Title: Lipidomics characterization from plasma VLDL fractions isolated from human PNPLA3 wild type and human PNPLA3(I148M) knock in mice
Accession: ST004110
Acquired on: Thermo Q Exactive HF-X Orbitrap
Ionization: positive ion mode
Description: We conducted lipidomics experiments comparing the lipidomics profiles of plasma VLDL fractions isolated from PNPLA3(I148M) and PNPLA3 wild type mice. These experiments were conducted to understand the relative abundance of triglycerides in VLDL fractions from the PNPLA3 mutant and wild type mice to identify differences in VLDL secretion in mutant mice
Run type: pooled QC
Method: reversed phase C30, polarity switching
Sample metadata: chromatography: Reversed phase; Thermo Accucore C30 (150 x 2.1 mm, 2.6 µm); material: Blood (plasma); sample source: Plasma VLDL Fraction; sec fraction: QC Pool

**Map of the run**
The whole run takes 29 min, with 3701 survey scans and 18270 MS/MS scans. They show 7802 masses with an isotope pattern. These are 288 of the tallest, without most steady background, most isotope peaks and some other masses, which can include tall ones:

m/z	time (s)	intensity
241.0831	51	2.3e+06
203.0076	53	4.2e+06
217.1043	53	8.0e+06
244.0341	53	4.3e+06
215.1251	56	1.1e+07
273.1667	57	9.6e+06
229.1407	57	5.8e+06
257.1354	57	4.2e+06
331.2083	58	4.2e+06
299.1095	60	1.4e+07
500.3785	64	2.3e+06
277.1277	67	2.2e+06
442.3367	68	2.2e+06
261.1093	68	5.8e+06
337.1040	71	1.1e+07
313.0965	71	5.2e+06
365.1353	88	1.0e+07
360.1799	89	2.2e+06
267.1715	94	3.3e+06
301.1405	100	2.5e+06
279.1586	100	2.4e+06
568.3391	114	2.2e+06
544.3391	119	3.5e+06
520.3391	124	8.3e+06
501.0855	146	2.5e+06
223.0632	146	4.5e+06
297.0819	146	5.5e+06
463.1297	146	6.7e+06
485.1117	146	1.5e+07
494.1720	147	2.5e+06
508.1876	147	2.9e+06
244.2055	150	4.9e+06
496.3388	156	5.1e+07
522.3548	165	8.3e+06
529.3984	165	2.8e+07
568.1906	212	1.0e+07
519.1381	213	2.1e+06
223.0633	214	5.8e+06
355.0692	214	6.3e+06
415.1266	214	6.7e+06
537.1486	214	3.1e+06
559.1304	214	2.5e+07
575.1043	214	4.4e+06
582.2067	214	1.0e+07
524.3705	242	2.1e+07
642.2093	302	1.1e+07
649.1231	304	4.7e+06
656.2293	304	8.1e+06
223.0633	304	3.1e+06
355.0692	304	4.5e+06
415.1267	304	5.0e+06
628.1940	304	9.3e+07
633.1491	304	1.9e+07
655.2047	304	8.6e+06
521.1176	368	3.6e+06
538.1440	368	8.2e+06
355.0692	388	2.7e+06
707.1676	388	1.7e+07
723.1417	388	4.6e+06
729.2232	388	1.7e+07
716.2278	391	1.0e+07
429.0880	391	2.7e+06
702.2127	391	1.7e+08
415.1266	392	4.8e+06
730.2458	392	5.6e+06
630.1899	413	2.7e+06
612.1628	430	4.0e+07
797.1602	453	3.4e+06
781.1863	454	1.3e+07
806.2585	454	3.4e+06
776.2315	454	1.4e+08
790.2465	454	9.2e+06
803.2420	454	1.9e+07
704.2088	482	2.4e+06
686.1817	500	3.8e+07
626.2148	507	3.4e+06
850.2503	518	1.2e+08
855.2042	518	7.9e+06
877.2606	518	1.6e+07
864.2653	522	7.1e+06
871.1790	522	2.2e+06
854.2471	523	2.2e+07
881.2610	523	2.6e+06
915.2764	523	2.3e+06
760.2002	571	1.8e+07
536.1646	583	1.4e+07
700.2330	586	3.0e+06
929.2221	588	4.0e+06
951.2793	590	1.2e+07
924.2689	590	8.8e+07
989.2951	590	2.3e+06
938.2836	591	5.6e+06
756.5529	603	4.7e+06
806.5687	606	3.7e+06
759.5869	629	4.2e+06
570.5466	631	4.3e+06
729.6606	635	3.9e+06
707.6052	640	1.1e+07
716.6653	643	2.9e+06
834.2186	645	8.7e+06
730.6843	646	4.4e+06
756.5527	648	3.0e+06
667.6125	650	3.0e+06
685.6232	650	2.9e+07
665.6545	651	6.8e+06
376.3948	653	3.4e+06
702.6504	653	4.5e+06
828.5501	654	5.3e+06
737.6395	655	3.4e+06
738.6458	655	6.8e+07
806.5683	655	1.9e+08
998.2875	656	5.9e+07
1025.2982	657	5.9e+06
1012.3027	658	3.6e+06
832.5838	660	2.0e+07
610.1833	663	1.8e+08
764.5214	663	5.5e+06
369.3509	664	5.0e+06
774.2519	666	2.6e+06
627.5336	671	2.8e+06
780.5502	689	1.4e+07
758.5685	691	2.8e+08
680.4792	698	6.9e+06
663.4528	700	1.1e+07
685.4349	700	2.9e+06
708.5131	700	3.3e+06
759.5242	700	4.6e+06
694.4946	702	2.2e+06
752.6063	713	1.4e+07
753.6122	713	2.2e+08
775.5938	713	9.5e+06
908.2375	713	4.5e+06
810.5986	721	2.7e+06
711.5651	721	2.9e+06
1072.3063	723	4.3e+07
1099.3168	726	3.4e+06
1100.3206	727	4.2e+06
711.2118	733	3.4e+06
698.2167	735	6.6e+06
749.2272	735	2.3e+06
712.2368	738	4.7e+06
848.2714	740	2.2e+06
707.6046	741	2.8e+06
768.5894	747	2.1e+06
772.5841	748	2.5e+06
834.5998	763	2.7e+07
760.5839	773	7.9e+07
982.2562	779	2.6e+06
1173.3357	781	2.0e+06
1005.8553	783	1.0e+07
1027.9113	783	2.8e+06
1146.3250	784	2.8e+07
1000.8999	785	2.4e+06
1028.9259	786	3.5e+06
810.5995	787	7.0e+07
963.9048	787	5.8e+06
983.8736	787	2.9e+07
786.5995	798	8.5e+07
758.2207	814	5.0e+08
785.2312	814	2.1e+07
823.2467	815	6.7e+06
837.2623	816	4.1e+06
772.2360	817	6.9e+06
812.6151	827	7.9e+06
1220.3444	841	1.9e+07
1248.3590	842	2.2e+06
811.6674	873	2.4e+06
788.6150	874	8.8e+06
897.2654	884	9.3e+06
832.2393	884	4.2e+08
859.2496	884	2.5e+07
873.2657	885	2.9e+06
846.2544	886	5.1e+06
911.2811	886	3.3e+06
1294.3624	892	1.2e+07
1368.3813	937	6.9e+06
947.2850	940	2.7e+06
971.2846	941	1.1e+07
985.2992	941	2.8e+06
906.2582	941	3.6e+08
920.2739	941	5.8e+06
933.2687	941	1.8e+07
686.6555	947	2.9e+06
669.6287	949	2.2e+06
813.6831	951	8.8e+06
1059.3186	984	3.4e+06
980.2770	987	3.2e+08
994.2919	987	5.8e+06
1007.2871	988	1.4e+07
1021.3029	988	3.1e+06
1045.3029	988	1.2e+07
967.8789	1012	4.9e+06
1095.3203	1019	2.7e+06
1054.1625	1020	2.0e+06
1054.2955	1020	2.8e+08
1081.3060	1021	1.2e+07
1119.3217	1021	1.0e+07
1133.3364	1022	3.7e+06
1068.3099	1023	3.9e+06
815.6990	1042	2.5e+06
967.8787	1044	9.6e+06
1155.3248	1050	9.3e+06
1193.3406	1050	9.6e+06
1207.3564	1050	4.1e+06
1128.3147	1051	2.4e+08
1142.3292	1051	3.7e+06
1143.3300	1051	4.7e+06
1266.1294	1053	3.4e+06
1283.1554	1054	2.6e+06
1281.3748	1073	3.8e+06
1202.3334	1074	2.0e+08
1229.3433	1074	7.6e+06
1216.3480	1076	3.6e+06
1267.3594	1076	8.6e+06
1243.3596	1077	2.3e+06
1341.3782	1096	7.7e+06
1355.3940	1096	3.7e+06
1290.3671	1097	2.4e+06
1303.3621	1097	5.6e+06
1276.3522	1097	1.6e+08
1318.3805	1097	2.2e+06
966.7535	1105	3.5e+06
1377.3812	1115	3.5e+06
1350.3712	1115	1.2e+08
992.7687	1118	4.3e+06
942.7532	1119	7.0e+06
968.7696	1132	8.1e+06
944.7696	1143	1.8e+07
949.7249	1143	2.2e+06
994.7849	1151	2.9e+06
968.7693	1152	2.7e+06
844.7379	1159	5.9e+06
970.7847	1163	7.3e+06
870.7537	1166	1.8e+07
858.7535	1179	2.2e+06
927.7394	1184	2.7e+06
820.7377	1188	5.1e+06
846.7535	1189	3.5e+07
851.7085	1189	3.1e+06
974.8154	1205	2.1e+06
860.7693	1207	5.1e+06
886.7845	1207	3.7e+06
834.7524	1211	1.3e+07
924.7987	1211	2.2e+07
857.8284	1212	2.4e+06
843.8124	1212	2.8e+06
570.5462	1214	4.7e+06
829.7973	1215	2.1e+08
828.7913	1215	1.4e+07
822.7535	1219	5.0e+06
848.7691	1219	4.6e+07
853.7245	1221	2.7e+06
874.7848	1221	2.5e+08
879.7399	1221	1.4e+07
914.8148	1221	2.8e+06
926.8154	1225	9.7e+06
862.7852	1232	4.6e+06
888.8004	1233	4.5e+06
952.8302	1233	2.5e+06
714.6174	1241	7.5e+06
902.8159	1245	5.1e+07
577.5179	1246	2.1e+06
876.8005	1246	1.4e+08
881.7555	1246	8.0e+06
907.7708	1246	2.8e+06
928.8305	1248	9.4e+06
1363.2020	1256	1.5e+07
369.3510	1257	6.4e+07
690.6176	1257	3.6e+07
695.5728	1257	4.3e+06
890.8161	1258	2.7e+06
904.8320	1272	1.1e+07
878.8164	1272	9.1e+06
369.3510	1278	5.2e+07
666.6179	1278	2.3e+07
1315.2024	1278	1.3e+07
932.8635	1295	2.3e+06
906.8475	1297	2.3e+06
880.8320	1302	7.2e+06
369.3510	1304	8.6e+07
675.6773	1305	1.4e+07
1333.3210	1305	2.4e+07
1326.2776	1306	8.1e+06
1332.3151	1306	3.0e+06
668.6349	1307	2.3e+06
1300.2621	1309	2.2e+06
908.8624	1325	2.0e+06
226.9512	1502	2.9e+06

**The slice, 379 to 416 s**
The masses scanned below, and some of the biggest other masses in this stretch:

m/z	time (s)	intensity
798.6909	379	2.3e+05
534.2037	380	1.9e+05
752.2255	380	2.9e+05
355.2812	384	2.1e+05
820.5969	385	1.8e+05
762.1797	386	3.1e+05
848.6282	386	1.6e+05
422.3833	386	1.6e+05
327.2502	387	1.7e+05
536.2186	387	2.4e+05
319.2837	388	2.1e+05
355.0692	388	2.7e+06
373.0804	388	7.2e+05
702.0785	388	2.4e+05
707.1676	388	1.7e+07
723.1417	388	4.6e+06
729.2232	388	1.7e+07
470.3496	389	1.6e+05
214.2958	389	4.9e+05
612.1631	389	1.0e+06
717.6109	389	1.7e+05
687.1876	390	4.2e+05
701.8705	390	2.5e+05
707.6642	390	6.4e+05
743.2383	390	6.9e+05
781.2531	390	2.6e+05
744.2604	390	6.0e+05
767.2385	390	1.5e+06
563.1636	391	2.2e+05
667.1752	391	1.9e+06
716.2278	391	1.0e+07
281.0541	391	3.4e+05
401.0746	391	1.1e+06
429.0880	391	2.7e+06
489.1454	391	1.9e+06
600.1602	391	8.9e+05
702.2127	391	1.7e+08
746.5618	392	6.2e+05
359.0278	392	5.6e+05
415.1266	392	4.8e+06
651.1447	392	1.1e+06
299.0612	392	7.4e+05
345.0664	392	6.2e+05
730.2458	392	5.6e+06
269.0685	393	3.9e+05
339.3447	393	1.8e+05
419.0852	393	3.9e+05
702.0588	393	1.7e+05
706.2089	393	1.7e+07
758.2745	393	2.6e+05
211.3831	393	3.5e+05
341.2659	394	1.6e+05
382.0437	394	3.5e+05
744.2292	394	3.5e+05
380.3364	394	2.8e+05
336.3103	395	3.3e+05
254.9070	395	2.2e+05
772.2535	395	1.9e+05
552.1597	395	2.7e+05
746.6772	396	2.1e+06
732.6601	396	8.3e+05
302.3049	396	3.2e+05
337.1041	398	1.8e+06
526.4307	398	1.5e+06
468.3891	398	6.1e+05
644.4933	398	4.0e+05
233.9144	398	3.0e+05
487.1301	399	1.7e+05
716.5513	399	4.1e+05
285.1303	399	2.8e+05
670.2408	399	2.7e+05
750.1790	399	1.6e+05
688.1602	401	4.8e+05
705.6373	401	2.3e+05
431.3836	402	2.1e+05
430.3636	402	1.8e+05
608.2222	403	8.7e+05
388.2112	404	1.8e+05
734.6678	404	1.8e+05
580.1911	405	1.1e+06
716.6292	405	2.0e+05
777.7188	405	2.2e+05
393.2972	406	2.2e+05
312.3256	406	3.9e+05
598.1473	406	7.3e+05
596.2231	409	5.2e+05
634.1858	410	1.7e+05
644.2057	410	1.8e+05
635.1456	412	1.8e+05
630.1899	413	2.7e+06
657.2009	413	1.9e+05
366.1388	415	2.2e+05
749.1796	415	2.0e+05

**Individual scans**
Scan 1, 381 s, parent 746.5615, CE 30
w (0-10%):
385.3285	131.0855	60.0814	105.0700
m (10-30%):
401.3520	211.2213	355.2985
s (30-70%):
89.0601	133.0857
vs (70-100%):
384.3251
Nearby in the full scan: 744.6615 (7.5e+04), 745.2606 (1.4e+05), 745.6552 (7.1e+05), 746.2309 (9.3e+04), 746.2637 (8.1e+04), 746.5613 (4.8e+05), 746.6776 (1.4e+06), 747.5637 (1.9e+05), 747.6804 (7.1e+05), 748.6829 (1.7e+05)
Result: Tentative composition C37H80NO13+. The call may need more than this one scan. The spectrum may be mixed.

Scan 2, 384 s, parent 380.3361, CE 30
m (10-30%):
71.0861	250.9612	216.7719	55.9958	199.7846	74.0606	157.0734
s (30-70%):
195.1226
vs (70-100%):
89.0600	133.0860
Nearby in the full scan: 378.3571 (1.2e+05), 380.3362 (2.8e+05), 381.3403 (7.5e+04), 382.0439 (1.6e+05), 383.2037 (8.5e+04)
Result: Tentative composition C20H46NO5+. (p = 0.74).
Peak formulas, by exact mass: 71.0861 C5H11+; 195.1226 C8H19O5+

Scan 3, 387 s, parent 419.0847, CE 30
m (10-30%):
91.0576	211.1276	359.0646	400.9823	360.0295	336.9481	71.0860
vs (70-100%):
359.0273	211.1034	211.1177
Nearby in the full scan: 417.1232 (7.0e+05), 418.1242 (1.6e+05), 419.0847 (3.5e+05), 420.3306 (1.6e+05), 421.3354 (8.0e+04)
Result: Mass differences fit C2H4O2 to 359.0646. By mass alone: 71.0860 C5H11+. Formula: undetermined. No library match.

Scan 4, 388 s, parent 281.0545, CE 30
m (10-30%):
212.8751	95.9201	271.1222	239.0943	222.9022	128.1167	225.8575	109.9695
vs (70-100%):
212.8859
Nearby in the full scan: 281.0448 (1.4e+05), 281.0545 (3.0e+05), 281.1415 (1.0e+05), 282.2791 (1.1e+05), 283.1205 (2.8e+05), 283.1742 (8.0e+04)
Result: Reads as inorganic or metal-containing ion. (p = 0.65)

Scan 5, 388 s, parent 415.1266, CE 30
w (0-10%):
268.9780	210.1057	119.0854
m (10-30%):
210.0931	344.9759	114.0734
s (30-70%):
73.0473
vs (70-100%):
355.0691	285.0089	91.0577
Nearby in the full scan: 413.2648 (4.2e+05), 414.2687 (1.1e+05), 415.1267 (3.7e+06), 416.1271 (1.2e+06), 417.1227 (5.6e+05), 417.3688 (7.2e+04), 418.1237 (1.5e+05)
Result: Reads as siloxane background ion. (p = 0.95)

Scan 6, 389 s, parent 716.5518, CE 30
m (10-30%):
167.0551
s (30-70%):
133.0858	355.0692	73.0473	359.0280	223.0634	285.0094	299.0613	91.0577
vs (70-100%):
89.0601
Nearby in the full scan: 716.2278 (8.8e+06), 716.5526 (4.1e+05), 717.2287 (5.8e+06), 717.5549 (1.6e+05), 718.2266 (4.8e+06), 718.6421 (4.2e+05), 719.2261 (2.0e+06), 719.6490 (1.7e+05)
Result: Tentative composition C36H78NO12+. This scan alone may not settle the call. The spectrum may be mixed.

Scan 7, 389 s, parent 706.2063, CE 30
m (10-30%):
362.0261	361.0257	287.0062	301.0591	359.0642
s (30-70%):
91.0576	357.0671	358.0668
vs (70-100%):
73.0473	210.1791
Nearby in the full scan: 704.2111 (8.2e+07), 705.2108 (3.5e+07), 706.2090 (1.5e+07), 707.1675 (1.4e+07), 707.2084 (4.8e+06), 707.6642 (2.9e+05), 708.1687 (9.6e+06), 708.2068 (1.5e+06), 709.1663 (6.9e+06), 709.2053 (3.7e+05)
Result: Formula: undetermined. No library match.

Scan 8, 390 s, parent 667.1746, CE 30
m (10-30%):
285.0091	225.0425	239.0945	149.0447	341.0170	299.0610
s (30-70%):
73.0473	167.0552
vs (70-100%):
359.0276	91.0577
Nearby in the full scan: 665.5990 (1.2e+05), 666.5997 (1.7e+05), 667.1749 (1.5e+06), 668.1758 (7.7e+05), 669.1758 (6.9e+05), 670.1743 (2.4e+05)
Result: Reads as siloxane background ion. (p = 0.95)

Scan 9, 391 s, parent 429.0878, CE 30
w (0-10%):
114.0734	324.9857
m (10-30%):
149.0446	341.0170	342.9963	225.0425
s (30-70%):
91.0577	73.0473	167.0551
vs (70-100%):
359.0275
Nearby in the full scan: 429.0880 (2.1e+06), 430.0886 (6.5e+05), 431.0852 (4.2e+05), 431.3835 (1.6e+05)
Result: Reads as siloxane background ion. (p = 0.95)

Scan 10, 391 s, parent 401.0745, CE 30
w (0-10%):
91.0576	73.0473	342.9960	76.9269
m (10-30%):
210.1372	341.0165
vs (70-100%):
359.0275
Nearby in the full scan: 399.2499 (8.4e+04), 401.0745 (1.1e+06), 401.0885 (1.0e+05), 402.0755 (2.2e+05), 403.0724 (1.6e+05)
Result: Reads as siloxane background ion. (p = 0.95)

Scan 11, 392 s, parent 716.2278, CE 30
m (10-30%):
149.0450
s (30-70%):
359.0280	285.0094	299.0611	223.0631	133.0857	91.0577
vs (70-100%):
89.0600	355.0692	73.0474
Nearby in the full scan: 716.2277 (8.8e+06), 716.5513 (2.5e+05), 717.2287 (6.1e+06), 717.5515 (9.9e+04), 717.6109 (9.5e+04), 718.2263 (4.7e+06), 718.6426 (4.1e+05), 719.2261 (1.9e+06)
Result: Reads as siloxane background ion. (p = 0.95)

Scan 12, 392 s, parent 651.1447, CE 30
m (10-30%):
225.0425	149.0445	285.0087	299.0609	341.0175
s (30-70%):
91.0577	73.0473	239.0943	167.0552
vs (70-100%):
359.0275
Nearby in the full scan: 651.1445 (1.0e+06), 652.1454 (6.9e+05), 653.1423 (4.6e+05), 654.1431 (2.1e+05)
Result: Reads as siloxane background ion. (p = 0.95)

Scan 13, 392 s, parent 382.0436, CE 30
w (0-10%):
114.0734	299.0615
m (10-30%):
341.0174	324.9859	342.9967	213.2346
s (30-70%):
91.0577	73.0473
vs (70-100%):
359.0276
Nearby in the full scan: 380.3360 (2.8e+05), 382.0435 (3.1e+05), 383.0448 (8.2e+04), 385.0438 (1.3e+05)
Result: Reads as siloxane background ion. (p = 0.95)

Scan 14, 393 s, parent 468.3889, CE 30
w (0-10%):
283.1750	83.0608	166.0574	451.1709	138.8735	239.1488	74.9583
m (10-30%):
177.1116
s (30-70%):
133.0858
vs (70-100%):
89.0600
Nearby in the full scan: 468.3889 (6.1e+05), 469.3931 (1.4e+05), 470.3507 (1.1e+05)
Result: C24H54NO7+; most likely C24H50O7 as [M+NH4]+. No structure assigned. (p = 0.87). Class: Organooxygen compounds.
Peak formulas, by exact mass: 239.1488 C10H23O6+; 283.1750 C12H27O7+
Chance of each structure for C24H50O7 [M+NH4]+: 9% Hexaethylene glycol monododecyl ether, CCCCCCCCCCCCOCCOCCOCCOCCOCCOCCO; 5% CCCCCCCCCCC(C)OCCOCCOCCOCCOCCOCCO (in silico); 4% CCCCCCCC(CCCC)OCCOCCOCCOCCOCCOCCO; 82% not listed

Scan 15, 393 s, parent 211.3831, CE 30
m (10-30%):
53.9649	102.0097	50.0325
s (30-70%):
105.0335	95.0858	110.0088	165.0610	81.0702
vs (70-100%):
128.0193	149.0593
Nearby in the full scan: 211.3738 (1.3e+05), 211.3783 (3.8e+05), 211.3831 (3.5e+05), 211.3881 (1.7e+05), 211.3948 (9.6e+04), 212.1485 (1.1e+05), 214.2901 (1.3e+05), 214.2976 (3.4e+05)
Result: Formula: undetermined. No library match. The spectrum may be mixed.

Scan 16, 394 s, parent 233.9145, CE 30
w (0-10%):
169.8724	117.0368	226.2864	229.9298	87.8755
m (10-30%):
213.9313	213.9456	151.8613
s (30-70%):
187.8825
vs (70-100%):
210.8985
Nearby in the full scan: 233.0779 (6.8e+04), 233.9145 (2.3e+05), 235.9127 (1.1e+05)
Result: Reads as inorganic or metal-containing ion. (p = 0.80)

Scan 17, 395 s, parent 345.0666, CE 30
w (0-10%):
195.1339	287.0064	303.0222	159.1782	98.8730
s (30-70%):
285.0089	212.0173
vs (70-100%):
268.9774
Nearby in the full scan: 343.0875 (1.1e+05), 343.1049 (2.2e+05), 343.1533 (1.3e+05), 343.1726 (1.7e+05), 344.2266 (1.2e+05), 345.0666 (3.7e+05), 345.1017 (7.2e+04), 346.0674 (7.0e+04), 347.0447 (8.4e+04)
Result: Reads as inorganic or metal-containing ion. This scan alone may not settle the call. (p = 0.78)

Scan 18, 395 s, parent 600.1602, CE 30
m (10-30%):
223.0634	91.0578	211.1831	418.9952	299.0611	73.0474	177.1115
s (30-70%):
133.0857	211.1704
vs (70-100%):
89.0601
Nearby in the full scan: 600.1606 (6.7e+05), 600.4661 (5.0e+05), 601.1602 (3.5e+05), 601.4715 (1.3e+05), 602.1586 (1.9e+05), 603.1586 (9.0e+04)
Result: By mass alone: 133.0857 C6H13O3+, 89.0601 C4H9O2+. Formula: undetermined. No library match.

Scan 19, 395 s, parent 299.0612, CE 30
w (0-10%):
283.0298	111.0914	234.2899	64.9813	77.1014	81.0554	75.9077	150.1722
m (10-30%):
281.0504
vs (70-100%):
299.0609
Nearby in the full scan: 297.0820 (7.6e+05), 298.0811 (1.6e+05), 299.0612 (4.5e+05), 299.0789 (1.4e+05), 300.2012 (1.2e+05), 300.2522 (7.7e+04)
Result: Mass differences fit H2O to 281.0504. Formula: undetermined. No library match.

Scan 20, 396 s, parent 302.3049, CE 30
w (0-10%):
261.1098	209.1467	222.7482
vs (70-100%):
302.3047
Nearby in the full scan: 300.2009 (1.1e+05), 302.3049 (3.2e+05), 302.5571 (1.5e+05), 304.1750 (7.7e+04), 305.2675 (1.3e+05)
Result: Tentative composition C18H40NO2+.

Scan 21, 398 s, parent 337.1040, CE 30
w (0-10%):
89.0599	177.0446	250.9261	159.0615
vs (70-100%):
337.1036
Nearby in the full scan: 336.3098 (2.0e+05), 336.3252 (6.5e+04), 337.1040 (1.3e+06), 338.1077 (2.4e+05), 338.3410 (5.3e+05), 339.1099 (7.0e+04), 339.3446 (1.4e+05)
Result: Tentative composition C18H18NaO5+. Another ion of the same compound would help confirm this.

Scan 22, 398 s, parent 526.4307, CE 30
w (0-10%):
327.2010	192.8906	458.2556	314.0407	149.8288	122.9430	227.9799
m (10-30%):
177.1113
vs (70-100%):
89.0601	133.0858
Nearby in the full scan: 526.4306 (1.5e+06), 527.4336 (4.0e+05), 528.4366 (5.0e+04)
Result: Tentative composition C27H60NO8+. The call may need more than this one scan. (p = 0.74).
Peak formulas, by exact mass: 327.2010 C14H31O8+
Chance of each structure for C27H56O8 [M+NH4]+: 11% CCCCCCCCCCCCCOCCOCCOCCOCCOCCOCCOCCO; 9% CC(C)CCCCCCCCCCOCCOCCOCCOCCOCCOCCOCCO; 80% not listed

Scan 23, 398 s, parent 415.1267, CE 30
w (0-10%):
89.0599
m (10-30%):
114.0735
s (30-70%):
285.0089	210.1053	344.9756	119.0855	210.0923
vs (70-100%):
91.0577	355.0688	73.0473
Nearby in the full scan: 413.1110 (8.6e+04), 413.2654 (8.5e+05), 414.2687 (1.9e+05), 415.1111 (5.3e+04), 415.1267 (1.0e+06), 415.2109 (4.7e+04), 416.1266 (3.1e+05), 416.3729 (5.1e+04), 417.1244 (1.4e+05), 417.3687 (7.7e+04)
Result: Reads as siloxane background ion. (p = 0.95)

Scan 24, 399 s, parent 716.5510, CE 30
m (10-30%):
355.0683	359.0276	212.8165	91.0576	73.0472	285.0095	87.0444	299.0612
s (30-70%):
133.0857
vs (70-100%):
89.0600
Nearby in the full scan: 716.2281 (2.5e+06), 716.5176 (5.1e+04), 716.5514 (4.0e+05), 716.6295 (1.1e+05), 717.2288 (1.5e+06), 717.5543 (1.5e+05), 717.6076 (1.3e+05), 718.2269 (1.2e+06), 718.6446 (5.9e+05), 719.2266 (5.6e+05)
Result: C36H78NO12+; most likely C36H74O12 as [M+NH4]+. No structure assigned. (p = 0.74) The spectrum may be mixed.
Peak formulas, by exact mass: 87.0444 C4H7O2+; 89.0600 C4H9O2+; 133.0857 C6H13O3+

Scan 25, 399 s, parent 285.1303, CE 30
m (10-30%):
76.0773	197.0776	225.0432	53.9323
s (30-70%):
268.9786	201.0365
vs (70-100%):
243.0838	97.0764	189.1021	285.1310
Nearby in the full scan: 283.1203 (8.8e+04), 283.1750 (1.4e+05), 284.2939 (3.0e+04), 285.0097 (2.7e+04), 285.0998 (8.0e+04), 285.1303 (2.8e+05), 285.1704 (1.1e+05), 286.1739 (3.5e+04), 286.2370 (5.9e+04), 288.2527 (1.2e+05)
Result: Mass differences fit C3H6 to 243.0838. Formula: undetermined. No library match.

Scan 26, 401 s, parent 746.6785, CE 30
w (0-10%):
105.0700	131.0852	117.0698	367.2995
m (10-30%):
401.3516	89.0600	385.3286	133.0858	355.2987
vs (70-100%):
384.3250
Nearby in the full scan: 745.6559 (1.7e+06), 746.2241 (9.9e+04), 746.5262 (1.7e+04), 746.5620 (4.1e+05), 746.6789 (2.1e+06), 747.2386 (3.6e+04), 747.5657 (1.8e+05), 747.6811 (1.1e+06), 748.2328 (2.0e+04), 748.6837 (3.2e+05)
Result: By mass alone: 133.0858 C6H13O3+, 131.0852 C10H11+, 117.0698 C9H9+, 105.0700 C8H9+, 89.0600 C4H9O2+. Formula: undetermined. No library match.

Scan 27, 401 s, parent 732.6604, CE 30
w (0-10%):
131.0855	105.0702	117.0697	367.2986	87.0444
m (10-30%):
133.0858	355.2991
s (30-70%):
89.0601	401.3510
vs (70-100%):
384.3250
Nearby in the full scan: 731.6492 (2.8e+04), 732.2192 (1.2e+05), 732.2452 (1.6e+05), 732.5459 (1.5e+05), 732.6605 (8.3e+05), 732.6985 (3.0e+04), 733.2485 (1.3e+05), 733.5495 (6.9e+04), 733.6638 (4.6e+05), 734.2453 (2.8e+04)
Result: By mass alone: 133.0858 C6H13O3+, 131.0855 C10H11+, 117.0697 C9H9+, 105.0702 C8H9+, 89.0601 C4H9O2+. Formula: undetermined. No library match.

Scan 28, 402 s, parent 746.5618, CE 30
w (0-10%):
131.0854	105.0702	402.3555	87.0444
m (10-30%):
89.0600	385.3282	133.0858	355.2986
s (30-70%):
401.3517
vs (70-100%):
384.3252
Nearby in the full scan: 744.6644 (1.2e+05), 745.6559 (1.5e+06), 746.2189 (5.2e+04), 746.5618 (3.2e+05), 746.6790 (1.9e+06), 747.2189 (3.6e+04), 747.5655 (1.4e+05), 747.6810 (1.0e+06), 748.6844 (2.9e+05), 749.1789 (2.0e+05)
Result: Tentative composition C37H80NO13+. The call may need more than this one scan. The spectrum may be mixed.

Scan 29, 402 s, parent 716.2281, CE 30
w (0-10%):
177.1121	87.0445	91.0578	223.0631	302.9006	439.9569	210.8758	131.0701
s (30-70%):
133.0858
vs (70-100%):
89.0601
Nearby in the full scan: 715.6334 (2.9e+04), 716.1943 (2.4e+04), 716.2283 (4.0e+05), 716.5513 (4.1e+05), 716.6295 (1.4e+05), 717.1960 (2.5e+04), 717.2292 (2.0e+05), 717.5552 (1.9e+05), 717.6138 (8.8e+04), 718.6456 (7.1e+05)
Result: Reads as siloxane background ion. This scan alone may not settle the call. (p = 0.93) The spectrum may be mixed.

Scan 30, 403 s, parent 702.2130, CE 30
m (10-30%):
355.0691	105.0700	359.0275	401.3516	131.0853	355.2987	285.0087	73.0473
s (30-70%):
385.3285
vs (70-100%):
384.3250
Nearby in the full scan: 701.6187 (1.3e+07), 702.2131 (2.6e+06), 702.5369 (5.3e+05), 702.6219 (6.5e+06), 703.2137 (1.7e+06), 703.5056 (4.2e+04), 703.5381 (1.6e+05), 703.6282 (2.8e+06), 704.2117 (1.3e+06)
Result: Reads as siloxane background ion. This scan alone may not settle the call. (p = 0.93) The spectrum may be mixed.

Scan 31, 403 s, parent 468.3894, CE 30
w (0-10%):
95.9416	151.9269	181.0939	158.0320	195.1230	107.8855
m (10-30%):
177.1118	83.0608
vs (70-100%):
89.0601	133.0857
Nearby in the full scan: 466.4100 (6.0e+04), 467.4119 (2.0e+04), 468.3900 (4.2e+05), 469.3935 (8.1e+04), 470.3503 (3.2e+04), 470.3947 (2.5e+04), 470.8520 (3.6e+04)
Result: C24H54NO7+; most likely C24H50O7 as [M+NH4]+. No structure assigned. (p = 0.73).
Peak formulas, by exact mass: 195.1230 C8H19O5+
Chance of each structure for C24H50O7 [M+NH4]+: 30% Hexaethylene glycol monododecyl ether, CCCCCCCCCCCCOCCOCCOCCOCCOCCOCCO; 70% not listed

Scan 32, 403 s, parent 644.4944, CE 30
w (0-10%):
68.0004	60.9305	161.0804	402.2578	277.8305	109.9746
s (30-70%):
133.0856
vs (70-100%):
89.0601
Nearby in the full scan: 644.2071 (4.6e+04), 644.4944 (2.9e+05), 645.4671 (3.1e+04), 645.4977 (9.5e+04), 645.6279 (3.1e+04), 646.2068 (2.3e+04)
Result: Tentatively CCCCCCCCCCCCOCCOCCOCCOCCOCCOCCOCCOCCOCCOCCO or a related isomer (C32H66O11, [M+NH4]+). (p = 0.53).
Peak formulas, by exact mass: 89.0601 C4H9O2+; 133.0856 C6H13O3+; 161.0804 C7H13O4+

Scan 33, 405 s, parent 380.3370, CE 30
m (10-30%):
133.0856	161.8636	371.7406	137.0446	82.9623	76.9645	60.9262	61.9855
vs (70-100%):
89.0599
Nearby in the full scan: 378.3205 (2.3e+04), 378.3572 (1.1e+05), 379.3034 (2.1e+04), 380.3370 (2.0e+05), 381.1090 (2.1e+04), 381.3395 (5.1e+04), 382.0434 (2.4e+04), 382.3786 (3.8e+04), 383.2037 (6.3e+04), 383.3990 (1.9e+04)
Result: Tentatively 3,6,9,12-Tetraoxatetracosan-1-ol, CCCCCCCCCCCCOCCOCCOCCOCCO or a related isomer (C20H42O5, [M+NH4]+). This scan alone may not settle the call. (p = 0.50).
Peak formulas, by exact mass: 137.0446 C4H9O5+

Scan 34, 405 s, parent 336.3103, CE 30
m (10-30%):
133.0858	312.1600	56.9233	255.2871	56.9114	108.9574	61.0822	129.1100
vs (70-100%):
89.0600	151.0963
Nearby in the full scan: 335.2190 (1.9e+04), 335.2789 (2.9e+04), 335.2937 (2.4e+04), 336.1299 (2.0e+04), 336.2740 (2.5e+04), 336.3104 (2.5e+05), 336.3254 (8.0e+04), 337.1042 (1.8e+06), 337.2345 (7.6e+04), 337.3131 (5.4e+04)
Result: Likely Triethylene Glycol Monododecyl Ether, CCCCCCCCCCCCOCCOCCOCCO or a close isomer (C18H38O4, [M+NH4]+). (p = 0.74).
Peak formulas, by exact mass: 151.0963 C6H15O4+
Chance of each structure for C18H38O4 [M+NH4]+: 43% Triethylene Glycol Monododecyl Ether, CCCCCCCCCCCCOCCOCCOCCO; 3% 1-[2-[2-(2-hexoxyethoxy)ethoxy]ethoxy]hexane, CCCCCCOCCOCCOCCOCCCCCC; 54% not listed

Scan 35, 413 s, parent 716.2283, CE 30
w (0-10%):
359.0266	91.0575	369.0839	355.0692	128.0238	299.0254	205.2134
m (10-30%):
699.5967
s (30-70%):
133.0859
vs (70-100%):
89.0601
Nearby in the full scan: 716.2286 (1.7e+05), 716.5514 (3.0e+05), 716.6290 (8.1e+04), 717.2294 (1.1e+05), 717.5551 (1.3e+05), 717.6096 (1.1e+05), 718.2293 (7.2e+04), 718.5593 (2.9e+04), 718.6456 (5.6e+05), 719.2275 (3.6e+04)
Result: By mass alone: 133.0859 C6H13O3+, 89.0601 C4H9O2+. Formula: undetermined. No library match. The spectrum may be mixed.

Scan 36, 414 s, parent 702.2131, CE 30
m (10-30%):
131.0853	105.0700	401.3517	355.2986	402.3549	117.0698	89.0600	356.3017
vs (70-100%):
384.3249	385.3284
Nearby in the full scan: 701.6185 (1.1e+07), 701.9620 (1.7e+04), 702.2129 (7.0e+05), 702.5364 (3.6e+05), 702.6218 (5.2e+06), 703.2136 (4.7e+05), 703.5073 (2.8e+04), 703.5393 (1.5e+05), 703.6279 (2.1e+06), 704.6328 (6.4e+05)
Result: By mass alone: 131.0853 C10H11+, 117.0698 C9H9+, 105.0700 C8H9+, 89.0600 C4H9O2+. Formula: undetermined. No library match. The spectrum may be mixed.

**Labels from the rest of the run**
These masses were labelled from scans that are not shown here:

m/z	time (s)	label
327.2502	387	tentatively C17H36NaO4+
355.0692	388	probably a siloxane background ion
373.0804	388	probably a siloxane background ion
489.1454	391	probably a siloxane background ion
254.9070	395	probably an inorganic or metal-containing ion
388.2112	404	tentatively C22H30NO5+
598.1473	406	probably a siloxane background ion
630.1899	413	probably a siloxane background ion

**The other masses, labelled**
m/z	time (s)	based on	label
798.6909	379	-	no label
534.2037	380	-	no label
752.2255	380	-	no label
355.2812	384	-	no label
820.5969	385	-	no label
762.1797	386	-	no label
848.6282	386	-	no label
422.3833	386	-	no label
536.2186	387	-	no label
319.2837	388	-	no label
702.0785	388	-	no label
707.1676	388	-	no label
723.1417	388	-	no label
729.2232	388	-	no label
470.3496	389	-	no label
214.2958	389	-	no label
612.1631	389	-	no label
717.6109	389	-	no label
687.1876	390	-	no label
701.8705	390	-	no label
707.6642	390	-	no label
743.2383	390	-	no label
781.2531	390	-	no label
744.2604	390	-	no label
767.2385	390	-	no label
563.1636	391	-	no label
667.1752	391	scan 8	probably a siloxane background ion
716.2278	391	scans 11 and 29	probably a siloxane background ion
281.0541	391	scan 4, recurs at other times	probably an inorganic or metal-containing ion (perhaps background, or a peak's tail)
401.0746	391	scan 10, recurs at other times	probably a siloxane background ion (perhaps background, or a peak's tail)
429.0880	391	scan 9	probably a siloxane background ion
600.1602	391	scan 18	no label
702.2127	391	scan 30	probably a siloxane background ion
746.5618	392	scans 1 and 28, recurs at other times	tentatively C37H80NO13+ (the spectrum may be mixed) (perhaps background, or a peak's tail)
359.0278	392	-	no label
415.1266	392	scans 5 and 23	probably a siloxane background ion
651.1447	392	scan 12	probably a siloxane background ion
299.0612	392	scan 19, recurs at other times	no label (perhaps background, or a peak's tail)
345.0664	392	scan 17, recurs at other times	probably an inorganic or metal-containing ion (perhaps background, or a peak's tail)
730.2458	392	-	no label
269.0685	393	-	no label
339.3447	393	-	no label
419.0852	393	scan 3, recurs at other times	no label (perhaps background, or a peak's tail)
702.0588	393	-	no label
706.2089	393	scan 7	no label
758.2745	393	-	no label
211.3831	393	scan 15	no label
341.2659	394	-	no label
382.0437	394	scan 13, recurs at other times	probably a siloxane background ion (perhaps background, or a peak's tail)
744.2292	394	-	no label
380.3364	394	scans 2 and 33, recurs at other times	tentatively 3,6,9,12-Tetraoxatetracosan-1-ol or an isomer, C20H42O5 [M+NH4]+, usually a lab contaminant (perhaps background, or a peak's tail)
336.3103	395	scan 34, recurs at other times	likely Triethylene Glycol Monododecyl Ether or an isomer, C18H38O4 [M+NH4]+, usually a lab contaminant (perhaps background, or a peak's tail)
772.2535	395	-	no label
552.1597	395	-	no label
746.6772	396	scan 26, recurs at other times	no label (perhaps background, or a peak's tail)
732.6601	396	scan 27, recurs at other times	no label (perhaps background, or a peak's tail)
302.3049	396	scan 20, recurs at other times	tentatively C18H40NO2+ (perhaps background, or a peak's tail)
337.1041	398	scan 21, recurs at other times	tentatively C18H18NaO5+ (perhaps background, or a peak's tail)
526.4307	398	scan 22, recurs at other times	tentatively C27H60NO8+ (perhaps background, or a peak's tail)
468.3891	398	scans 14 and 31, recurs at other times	probably C24H50O7 [M+NH4]+ (perhaps background, or a peak's tail)
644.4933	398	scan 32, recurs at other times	tentatively CCCCCCCCCCCCOCCOCCOCCOCCOCCOCCOCCOCCOCCOCCO or an isomer, C32H66O11 [M+NH4]+, usually a lab contaminant (perhaps background, or a peak's tail)
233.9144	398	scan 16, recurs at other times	probably an inorganic or metal-containing ion (perhaps background, or a peak's tail)
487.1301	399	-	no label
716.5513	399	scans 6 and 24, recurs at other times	probably C36H74O12 [M+NH4]+ (the spectrum may be mixed) (perhaps background, or a peak's tail)
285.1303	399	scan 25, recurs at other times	no label (perhaps background, or a peak's tail)
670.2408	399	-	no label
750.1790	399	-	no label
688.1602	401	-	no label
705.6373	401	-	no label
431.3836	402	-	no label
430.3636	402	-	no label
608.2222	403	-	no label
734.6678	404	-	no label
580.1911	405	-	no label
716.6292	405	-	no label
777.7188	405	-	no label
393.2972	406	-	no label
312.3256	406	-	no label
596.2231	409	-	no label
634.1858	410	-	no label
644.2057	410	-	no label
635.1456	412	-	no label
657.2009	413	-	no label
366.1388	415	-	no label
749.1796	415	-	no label